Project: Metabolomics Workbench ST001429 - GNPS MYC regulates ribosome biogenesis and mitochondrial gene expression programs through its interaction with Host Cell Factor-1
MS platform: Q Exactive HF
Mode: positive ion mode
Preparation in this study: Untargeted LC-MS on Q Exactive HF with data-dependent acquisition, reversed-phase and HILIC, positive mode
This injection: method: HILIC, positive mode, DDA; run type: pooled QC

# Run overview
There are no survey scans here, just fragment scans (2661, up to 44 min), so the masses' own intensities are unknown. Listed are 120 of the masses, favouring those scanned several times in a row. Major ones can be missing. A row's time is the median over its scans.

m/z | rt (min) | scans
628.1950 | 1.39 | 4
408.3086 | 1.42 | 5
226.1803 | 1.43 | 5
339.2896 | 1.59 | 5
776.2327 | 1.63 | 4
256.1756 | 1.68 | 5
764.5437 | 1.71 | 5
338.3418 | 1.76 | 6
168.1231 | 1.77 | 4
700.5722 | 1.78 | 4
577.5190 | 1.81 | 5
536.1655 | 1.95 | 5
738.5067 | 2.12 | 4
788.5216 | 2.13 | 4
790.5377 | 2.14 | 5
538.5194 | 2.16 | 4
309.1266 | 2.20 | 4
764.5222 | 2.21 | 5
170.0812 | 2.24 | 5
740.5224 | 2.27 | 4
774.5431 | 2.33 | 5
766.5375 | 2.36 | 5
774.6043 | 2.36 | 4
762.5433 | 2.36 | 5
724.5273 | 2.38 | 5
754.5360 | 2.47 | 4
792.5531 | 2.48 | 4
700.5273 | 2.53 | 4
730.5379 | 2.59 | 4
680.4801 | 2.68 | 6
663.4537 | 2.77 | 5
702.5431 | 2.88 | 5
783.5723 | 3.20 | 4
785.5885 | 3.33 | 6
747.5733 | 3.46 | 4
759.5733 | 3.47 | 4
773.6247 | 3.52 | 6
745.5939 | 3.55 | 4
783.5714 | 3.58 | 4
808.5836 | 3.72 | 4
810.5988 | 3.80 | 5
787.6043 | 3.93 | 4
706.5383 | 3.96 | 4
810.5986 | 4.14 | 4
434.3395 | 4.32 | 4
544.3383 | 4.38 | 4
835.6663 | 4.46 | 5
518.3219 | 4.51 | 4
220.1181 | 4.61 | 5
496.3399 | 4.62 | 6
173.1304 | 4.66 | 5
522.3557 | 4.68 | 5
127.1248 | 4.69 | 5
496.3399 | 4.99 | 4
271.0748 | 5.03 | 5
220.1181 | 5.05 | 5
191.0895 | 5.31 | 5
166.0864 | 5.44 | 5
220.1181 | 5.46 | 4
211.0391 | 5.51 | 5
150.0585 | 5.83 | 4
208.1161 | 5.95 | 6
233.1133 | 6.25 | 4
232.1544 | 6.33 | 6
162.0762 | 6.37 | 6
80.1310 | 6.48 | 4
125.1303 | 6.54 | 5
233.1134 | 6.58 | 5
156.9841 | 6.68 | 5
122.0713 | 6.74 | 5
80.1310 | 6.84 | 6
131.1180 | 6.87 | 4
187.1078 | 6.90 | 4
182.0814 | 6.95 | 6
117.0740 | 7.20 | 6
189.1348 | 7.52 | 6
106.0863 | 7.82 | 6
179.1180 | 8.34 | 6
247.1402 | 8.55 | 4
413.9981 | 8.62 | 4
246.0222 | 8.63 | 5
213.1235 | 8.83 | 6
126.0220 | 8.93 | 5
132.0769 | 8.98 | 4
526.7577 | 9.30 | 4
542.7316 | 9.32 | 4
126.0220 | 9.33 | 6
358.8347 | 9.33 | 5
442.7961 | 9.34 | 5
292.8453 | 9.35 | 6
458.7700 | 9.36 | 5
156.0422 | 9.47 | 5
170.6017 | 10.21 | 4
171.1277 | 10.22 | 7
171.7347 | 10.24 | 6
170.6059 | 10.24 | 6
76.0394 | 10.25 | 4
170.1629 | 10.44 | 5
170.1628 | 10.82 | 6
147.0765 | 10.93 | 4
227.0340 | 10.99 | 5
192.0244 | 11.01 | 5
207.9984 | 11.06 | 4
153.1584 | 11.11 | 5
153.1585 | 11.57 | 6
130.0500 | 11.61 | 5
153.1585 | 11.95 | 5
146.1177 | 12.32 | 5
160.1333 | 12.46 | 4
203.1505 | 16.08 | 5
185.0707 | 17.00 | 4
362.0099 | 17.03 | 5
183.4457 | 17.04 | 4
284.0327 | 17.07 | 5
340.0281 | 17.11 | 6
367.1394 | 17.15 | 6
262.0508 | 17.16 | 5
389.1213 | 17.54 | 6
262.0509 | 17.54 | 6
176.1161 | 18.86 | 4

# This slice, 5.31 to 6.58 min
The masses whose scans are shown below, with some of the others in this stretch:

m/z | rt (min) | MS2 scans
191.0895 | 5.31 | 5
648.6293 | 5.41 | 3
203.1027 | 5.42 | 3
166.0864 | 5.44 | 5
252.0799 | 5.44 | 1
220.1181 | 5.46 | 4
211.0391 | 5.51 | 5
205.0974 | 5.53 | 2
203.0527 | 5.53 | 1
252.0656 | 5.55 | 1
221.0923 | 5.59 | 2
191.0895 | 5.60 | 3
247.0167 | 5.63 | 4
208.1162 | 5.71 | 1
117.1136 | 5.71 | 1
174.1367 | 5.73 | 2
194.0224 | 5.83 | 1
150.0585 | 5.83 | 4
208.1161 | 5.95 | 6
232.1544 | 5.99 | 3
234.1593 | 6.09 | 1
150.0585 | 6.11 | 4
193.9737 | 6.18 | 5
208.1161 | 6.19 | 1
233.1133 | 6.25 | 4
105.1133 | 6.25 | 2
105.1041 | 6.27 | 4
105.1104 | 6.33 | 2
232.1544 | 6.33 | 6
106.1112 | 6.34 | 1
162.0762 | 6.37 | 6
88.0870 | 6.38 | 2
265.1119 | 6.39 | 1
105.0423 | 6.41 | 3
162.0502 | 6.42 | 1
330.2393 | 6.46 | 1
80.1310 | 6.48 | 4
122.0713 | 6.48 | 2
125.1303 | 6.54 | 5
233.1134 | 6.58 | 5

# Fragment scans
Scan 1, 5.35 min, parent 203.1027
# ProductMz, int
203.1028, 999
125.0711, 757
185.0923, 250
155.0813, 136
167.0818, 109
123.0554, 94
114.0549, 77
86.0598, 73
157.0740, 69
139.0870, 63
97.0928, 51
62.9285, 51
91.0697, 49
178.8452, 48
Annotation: Composition C8H15N2O4+; not identified further.
Peaks: 203.1028 = precursor; 185.0923 = C8H13N2O3+ (H2O lost); 167.0818 = C8H11N2O2+ (2 H2O lost); 155.0813 = C7H11N2O2+ (CH4O2 lost); 139.0870 = C7H11N2O+ (CH2O2 + H2O lost); 125.0711 = C6H9N2O+ (C2H6O3 lost); 123.0554 = C6H7N2O+; 114.0549 = C5H8NO2+ (C3H7NO2 lost); 86.0598 = C4H8NO+

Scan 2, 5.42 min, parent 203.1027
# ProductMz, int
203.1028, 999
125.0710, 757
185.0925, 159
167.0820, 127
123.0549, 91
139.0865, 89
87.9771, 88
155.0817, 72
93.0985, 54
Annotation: Composition C8H15N2O4+; not identified further.
Peaks: 203.1028 = precursor; 185.0925 = C8H13N2O3+ (H2O lost); 167.0820 = C8H11N2O2+ (2 H2O lost); 155.0817 = C7H11N2O2+ (CH4O2 lost); 139.0865 = C7H11N2O+ (CH2O2 + H2O lost); 125.0710 = C6H9N2O+ (C2H6O3 lost); 123.0549 = C6H7N2O+

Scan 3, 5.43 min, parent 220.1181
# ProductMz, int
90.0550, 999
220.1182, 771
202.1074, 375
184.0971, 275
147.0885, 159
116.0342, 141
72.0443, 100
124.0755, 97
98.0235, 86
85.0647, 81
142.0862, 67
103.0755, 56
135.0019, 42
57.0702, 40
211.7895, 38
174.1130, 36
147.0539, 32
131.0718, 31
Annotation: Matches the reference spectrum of pantothenic acid. Formula C9H17NO5, ion [M+H]+, structure O=C(O)CCNC(=O)C(O)C(C)(C)CO.
Peaks: 220.1182 = precursor; 202.1074 = C9H16NO4+ (H2O lost); 184.0971 = C9H14NO3+ (2 H2O lost); 174.1130 = C8H16NO3+ (CH2O2 lost); 142.0862 = C7H12NO2+ (C2H6O3 lost); 124.0755 = C7H10NO+; 116.0342 = C4H6NO3+; 103.0755 = C5H11O2+; 98.0235 = C4H4NO2+; 90.0550 = C3H8NO2+; 85.0647 = C5H9O+; 72.0443 = C3H6NO+; 57.0702 = C4H9+

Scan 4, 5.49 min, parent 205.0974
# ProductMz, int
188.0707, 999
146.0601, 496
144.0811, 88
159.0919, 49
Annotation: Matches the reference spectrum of Tryptophan. Formula C11H12N2O2, ion [M+H]+, structure NC(Cc1c[nH]c2ccccc12)C(=O)O. The spectrum does not separate it from O=C(O)CNCc1c[nH]c2ccccc12. Compound class: Organoheterocyclic compounds > Indoles and derivatives.
Peaks: 188.0707 = C11H10NO2+ (NH3 lost); 159.0919 = C10H11N2+ (CH2O2 lost); 146.0601 = C9H8NO+ (C2H5NO lost); 144.0811 = C10H10N+ (CH3NO2 lost)

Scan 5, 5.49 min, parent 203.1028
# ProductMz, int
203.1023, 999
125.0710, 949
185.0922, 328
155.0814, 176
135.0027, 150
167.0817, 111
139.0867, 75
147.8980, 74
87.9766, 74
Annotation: Composition C8H15N2O4+; not identified further.
Peaks: 203.1023 = precursor; 185.0922 = C8H13N2O3+ (H2O lost); 167.0817 = C8H11N2O2+ (2 H2O lost); 155.0814 = C7H11N2O2+ (CH4O2 lost); 139.0867 = C7H11N2O+ (CH2O2 + H2O lost); 125.0710 = C6H9N2O+ (C2H6O3 lost)

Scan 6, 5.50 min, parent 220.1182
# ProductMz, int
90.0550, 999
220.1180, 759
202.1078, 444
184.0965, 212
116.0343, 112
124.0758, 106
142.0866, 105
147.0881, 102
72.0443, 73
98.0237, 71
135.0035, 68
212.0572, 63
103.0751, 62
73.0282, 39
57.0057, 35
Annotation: [M+H]+, C9H17NO5, N(CCC(=O)O)C(=O)C(O)C(C)(C)CO, pantothenic acid [level 2]. Class: Organooxygen compounds.
Peaks: 220.1180 = precursor; 202.1078 = C9H16NO4+ (H2O lost); 184.0965 = C9H14NO3+ (2 H2O lost); 124.0758 = C7H10NO+; 116.0343 = C4H6NO3+; 103.0751 = C5H11O2+; 98.0237 = C4H4NO2+; 90.0550 = C3H8NO2+; 72.0443 = C3H6NO+

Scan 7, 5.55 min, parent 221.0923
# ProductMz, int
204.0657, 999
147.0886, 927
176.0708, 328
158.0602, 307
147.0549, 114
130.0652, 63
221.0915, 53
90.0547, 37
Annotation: Ion C11H13N2O3+, likely [M+H]+ of C11H12N2O3; structure open.
Chance of each structure: 5-hydroxy-l-tryptophan, NC(Cc1c[nH]c2ccc(O)cc12)C(=O)O as [M+H]+ 0.10; Indole-3-pyrubate, O=C(O)C(=O)Cc1c[nH]c2ccccc12 as [M+NH4]+ 0.08; Oxindolylalanine, NC(CC1C(=O)Nc2ccccc21)C(=O)O as [M+H]+ 0.05; not listed 0.77
Peaks: 221.0915 = precursor; 204.0657 = C11H10NO3+ (NH3 lost); 176.0708 = C10H10NO2+ (CH3NO lost); 158.0602 = C10H8NO+ (CH5NO2 lost); 147.0549 = C8H7N2O+ (C3H6O2 lost); 130.0652 = C9H8N+ (C2H5NO3 lost)

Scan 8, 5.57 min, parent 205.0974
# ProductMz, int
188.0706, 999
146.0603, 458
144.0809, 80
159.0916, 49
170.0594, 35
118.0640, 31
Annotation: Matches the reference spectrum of Tryptophan. Formula C11H12N2O2, ion [M+H]+, structure c1(CC(N)C(=O)O)c[nH]c2ccccc12. Ambiguous: O=C(O)CNCc1c[nH]c2ccccc12 fits too. (Organoheterocyclic compounds > Indoles and derivatives).
Peaks: 188.0706 = C11H10NO2+ (NH3 lost); 170.0594 = C11H8NO+ (H2O + NH3 lost); 159.0916 = C10H11N2+ (CH2O2 lost); 146.0603 = C9H8NO+ (C2H5NO lost); 144.0809 = C10H10N+ (CH3NO2 lost)

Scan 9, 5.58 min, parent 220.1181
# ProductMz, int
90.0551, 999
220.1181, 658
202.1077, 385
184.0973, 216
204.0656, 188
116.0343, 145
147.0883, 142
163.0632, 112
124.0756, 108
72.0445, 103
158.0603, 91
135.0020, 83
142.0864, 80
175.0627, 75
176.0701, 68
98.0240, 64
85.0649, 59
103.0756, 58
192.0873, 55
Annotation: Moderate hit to pantothenic acid, CC(C)(CO)C(O)C(=O)NCCC(=O)O; C9H17NO5 as [M+H]+. The formula is firmer than the structure. (Organic oxygen compounds > Organooxygen compounds).
Peaks: 220.1181 = precursor; 202.1077 = C9H16NO4+ (H2O lost); 184.0973 = C9H14NO3+ (2 H2O lost); 142.0864 = C7H12NO2+ (C2H6O3 lost); 124.0756 = C7H10NO+; 116.0343 = C4H6NO3+; 103.0756 = C5H11O2+; 98.0240 = C4H4NO2+; 90.0551 = C3H8NO2+; 85.0649 = C5H9O+; 72.0445 = C3H6NO+

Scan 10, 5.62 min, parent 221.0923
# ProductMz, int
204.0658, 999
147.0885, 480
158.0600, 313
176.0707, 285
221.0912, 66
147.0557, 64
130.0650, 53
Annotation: Ion C11H13N2O3+, likely [M+H]+ of C11H12N2O3; structure open.
Chance of each structure: 5-hydroxy-l-tryptophan, NC(Cc1c[nH]c2ccc(O)cc12)C(=O)O as [M+H]+ 0.10; Indole-3-pyrubate, O=C(O)C(=O)Cc1c[nH]c2ccccc12 as [M+NH4]+ 0.08; Oxindolylalanine, NC(CC1C(=O)Nc2ccccc21)C(=O)O as [M+H]+ 0.05; not listed 0.77
Peaks: 221.0912 = precursor; 204.0658 = C11H10NO3+ (NH3 lost); 176.0707 = C10H10NO2+ (CH3NO lost); 158.0600 = C10H8NO+ (CH5NO2 lost); 147.0557 = C8H7N2O+ (C3H6O2 lost); 130.0650 = C9H8N+ (C2H5NO3 lost)

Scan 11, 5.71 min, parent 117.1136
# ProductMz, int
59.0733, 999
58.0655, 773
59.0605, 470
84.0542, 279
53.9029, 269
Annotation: Ion C4H13N4+, likely [M+H]+ of C4H12N4; structure open.
Peaks: 59.0605 = C2H7N2+ (C2H6N2 lost); 58.0655 = C3H8N+ (CH5N3 lost)

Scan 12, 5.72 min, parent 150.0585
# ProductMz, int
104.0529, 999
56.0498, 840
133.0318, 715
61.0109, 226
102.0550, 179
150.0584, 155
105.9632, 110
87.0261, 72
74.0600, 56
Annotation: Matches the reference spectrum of Methionine. Formula C5H11NO2S, ion [M+H]+, structure CSCCC(N)C(=O)O.
Peaks: 150.0584 = precursor; 133.0318 = C5H9O2S+ (NH3 lost); 104.0529 = C4H10NS+ (CH2O2 lost); 102.0550 = C4H8NO2+ (CH4S lost); 87.0261 = C4H7S+ (CH5NO2 lost); 74.0600 = C3H8NO+ (C2H4OS lost); 61.0109 = C2H5S+ (C3H7NO2 lost); 56.0498 = C3H6N+ (C2H6O2S lost)

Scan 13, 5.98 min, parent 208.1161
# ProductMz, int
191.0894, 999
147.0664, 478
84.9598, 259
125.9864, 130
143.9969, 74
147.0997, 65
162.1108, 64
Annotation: Neutral losses: NH3 to 191.0894. Formula: undetermined. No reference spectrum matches.

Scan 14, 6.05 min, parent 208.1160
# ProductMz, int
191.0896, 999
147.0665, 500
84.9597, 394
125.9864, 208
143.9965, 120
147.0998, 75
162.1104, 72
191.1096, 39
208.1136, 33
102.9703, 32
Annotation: Neutral losses: NH3 to 191.0896. Formula: undetermined. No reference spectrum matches.

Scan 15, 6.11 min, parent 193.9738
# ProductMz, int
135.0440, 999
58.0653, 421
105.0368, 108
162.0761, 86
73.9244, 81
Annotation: Formula: undetermined. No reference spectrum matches.

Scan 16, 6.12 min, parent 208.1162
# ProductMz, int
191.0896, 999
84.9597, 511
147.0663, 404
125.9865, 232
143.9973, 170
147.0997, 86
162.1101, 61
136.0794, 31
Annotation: Neutral losses: NH3 to 191.0896. Formula: undetermined. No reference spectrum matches.

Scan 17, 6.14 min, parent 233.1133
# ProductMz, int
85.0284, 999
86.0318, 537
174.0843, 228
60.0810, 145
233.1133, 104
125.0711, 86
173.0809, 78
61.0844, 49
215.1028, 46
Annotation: Ion C9H17N2O5+, likely [M+H]+ of C9H16N2O5; structure open. A better scan would help confirm this.
Chance of each structure for C9H16N2O5 [M+H]+: CC(O)c1ncc(C(O)C(O)C(O)CO)[nH]1 0.13; Cc1ncc(C(O)C(O)C(O)C(O)CO)[nH]1 (in silico) 0.06; OCC(O)C(O)C(O)C(O)Cc1cnc[nH]1 (in silico) 0.06; not listed 0.75
Peaks: 233.1133 = precursor; 215.1028 = C9H15N2O4+ (H2O lost); 173.0809 = C8H13O4+ (CH4N2O lost); 125.0711 = C6H9N2O+; 85.0284 = C4H5O2+; 60.0810 = C3H10N+

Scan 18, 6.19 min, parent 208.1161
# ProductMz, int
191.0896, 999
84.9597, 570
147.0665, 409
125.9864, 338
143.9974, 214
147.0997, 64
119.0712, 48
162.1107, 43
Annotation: Neutral losses: NH3 to 191.0896. Formula: undetermined. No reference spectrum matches.

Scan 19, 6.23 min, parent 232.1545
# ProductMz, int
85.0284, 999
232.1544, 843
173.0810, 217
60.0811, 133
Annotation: [M]+ of CAR 4:0, C11H22NO4; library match, given at the level the spectrum supports. Compound class: acylcarnitine.
Peaks: 232.1544 = precursor; 173.0810 = C8H13O4+ (C3H9N lost); 85.0284 = C4H5O2+; 60.0811 = C3H10N+

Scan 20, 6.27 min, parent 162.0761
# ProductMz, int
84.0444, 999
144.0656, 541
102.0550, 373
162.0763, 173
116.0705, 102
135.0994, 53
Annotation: [M+H]+ of C6H11NO4; best candidate, uncertain: methyl glutamate, COC(=O)C(N)CCC(=O)O. Class: Carboxylic acids and derivatives.
Chance of each structure for C6H11NO4 [M+H]+: methyl glutamate, COC(=O)C(N)CCC(=O)O 0.61; not listed 0.39
Peaks: 162.0763 = precursor; 144.0656 = C6H10NO3+ (H2O lost); 116.0705 = C5H10NO2+ (CH2O2 lost); 102.0550 = C4H8NO2+ (C2H4O2 lost); 84.0444 = C4H6NO+ (C2H6O3 lost)

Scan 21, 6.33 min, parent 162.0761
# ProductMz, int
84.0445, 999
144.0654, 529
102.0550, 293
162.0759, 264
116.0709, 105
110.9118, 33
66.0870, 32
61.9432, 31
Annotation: [M+H]+ of C6H11NO4; best candidate, uncertain: methyl glutamate, COC(=O)C(N)CCC(=O)O. Class: Carboxylic acids and derivatives.
Chance of each structure for C6H11NO4 [M+H]+: methyl glutamate, COC(=O)C(N)CCC(=O)O 0.61; not listed 0.39
Peaks: 162.0759 = precursor; 144.0654 = C6H10NO3+ (H2O lost); 116.0709 = C5H10NO2+ (CH2O2 lost); 102.0550 = C4H8NO2+ (C2H4O2 lost); 84.0445 = C4H6NO+ (C2H6O3 lost)

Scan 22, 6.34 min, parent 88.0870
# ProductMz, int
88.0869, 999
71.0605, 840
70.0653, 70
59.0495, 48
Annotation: Ion C3H10N3+, likely [M+H]+ of C3H9N3; structure open.
Peaks: 88.0869 = precursor; 71.0605 = C3H7N2+ (NH3 lost)

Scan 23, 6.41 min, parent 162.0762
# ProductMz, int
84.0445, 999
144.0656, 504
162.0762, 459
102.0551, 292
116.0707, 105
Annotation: [M+H]+ of C6H11NO4; best candidate, uncertain: methyl glutamate, COC(=O)C(N)CCC(=O)O. Class: Carboxylic acids and derivatives.
Chance of each structure for C6H11NO4 [M+H]+: methyl glutamate, COC(=O)C(N)CCC(=O)O 0.61; not listed 0.39
Peaks: 162.0762 = precursor; 144.0656 = C6H10NO3+ (H2O lost); 116.0707 = C5H10NO2+ (CH2O2 lost); 102.0551 = C4H8NO2+ (C2H4O2 lost); 84.0445 = C4H6NO+ (C2H6O3 lost)

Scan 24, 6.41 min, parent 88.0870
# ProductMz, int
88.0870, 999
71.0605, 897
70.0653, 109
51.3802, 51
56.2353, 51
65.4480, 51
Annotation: Ion C3H10N3+, likely [M+H]+ of C3H9N3; structure open.
Peaks: 88.0870 = precursor; 71.0605 = C3H7N2+ (NH3 lost)

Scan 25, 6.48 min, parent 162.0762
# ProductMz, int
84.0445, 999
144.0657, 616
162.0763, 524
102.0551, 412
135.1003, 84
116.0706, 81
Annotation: [M+H]+ of C6H11NO4; best candidate, uncertain: methyl glutamate, COC(=O)C(N)CCC(=O)O. Class: Carboxylic acids and derivatives.
Chance of each structure for C6H11NO4 [M+H]+: methyl glutamate, COC(=O)C(N)CCC(=O)O 0.61; not listed 0.39
Peaks: 162.0763 = precursor; 144.0657 = C6H10NO3+ (H2O lost); 116.0706 = C5H10NO2+ (CH2O2 lost); 102.0551 = C4H8NO2+ (C2H4O2 lost); 84.0445 = C4H6NO+ (C2H6O3 lost)

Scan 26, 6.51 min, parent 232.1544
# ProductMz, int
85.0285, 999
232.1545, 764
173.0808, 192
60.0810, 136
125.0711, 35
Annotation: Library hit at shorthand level: CAR 4:0 | C11H22NO4 | [M]+. Compound class: acylcarnitine.
Peaks: 232.1545 = precursor; 173.0808 = C8H13O4+ (C3H9N lost); 85.0285 = C4H5O2+; 60.0810 = C3H10N+

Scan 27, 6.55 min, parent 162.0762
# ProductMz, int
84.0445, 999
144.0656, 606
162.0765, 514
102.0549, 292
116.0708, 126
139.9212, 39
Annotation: [M+H]+ of C6H11NO4; best candidate, uncertain: methyl glutamate, COC(=O)C(N)CCC(=O)O. Class: Carboxylic acids and derivatives.
Chance of each structure for C6H11NO4 [M+H]+: methyl glutamate, COC(=O)C(N)CCC(=O)O 0.61; not listed 0.39
Peaks: 162.0765 = precursor; 144.0656 = C6H10NO3+ (H2O lost); 116.0708 = C5H10NO2+ (CH2O2 lost); 102.0549 = C4H8NO2+ (C2H4O2 lost); 84.0445 = C4H6NO+ (C2H6O3 lost)

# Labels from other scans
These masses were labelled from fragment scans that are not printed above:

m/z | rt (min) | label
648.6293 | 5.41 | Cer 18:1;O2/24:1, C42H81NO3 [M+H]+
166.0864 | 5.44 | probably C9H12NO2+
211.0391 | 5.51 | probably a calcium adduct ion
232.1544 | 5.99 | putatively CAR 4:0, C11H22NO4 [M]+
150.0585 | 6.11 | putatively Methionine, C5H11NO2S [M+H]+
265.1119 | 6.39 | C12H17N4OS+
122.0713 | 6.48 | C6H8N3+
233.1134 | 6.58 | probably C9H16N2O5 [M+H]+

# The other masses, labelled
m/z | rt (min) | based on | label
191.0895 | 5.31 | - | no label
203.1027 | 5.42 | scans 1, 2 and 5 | C8H15N2O4+
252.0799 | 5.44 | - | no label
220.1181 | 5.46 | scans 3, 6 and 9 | putatively pantothenic acid, C9H17NO5 [M+H]+
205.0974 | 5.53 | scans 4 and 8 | putatively Tryptophan or an isomer, C11H12N2O2 [M+H]+
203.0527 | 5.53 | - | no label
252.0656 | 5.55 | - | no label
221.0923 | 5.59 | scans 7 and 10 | probably C11H12N2O3 [M+H]+
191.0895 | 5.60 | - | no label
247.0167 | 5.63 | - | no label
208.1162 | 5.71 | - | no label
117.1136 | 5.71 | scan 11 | probably C4H12N4 [M+H]+
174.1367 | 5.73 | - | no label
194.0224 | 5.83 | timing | probably [M+2Na-H]+ of the molecule that gives 150.0585 (putatively Methionine)
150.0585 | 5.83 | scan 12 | putatively Methionine, C5H11NO2S [M+H]+
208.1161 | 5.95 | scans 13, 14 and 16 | no label
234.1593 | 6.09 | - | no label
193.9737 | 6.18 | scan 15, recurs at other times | no label (perhaps background, or a peak's tail)
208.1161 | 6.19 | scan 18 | no label
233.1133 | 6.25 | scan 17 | probably C9H16N2O5 [M+H]+
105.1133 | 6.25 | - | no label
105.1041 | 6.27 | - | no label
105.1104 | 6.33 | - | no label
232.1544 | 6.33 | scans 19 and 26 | putatively CAR 4:0, C11H22NO4 [M]+
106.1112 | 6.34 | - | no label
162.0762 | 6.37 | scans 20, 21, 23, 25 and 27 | tentatively methyl glutamate, C6H11NO4 [M+H]+
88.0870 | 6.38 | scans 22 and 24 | probably C3H9N3 [M+H]+
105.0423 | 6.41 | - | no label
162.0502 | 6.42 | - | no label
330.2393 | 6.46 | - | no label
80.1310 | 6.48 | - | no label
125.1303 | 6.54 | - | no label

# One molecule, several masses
- At 5.83 min, 2 masses probably come from one molecule, putatively Methionine (C5H11NO2S): 150.0585 [M+H]+ and 194.0224 [M+2Na-H]+.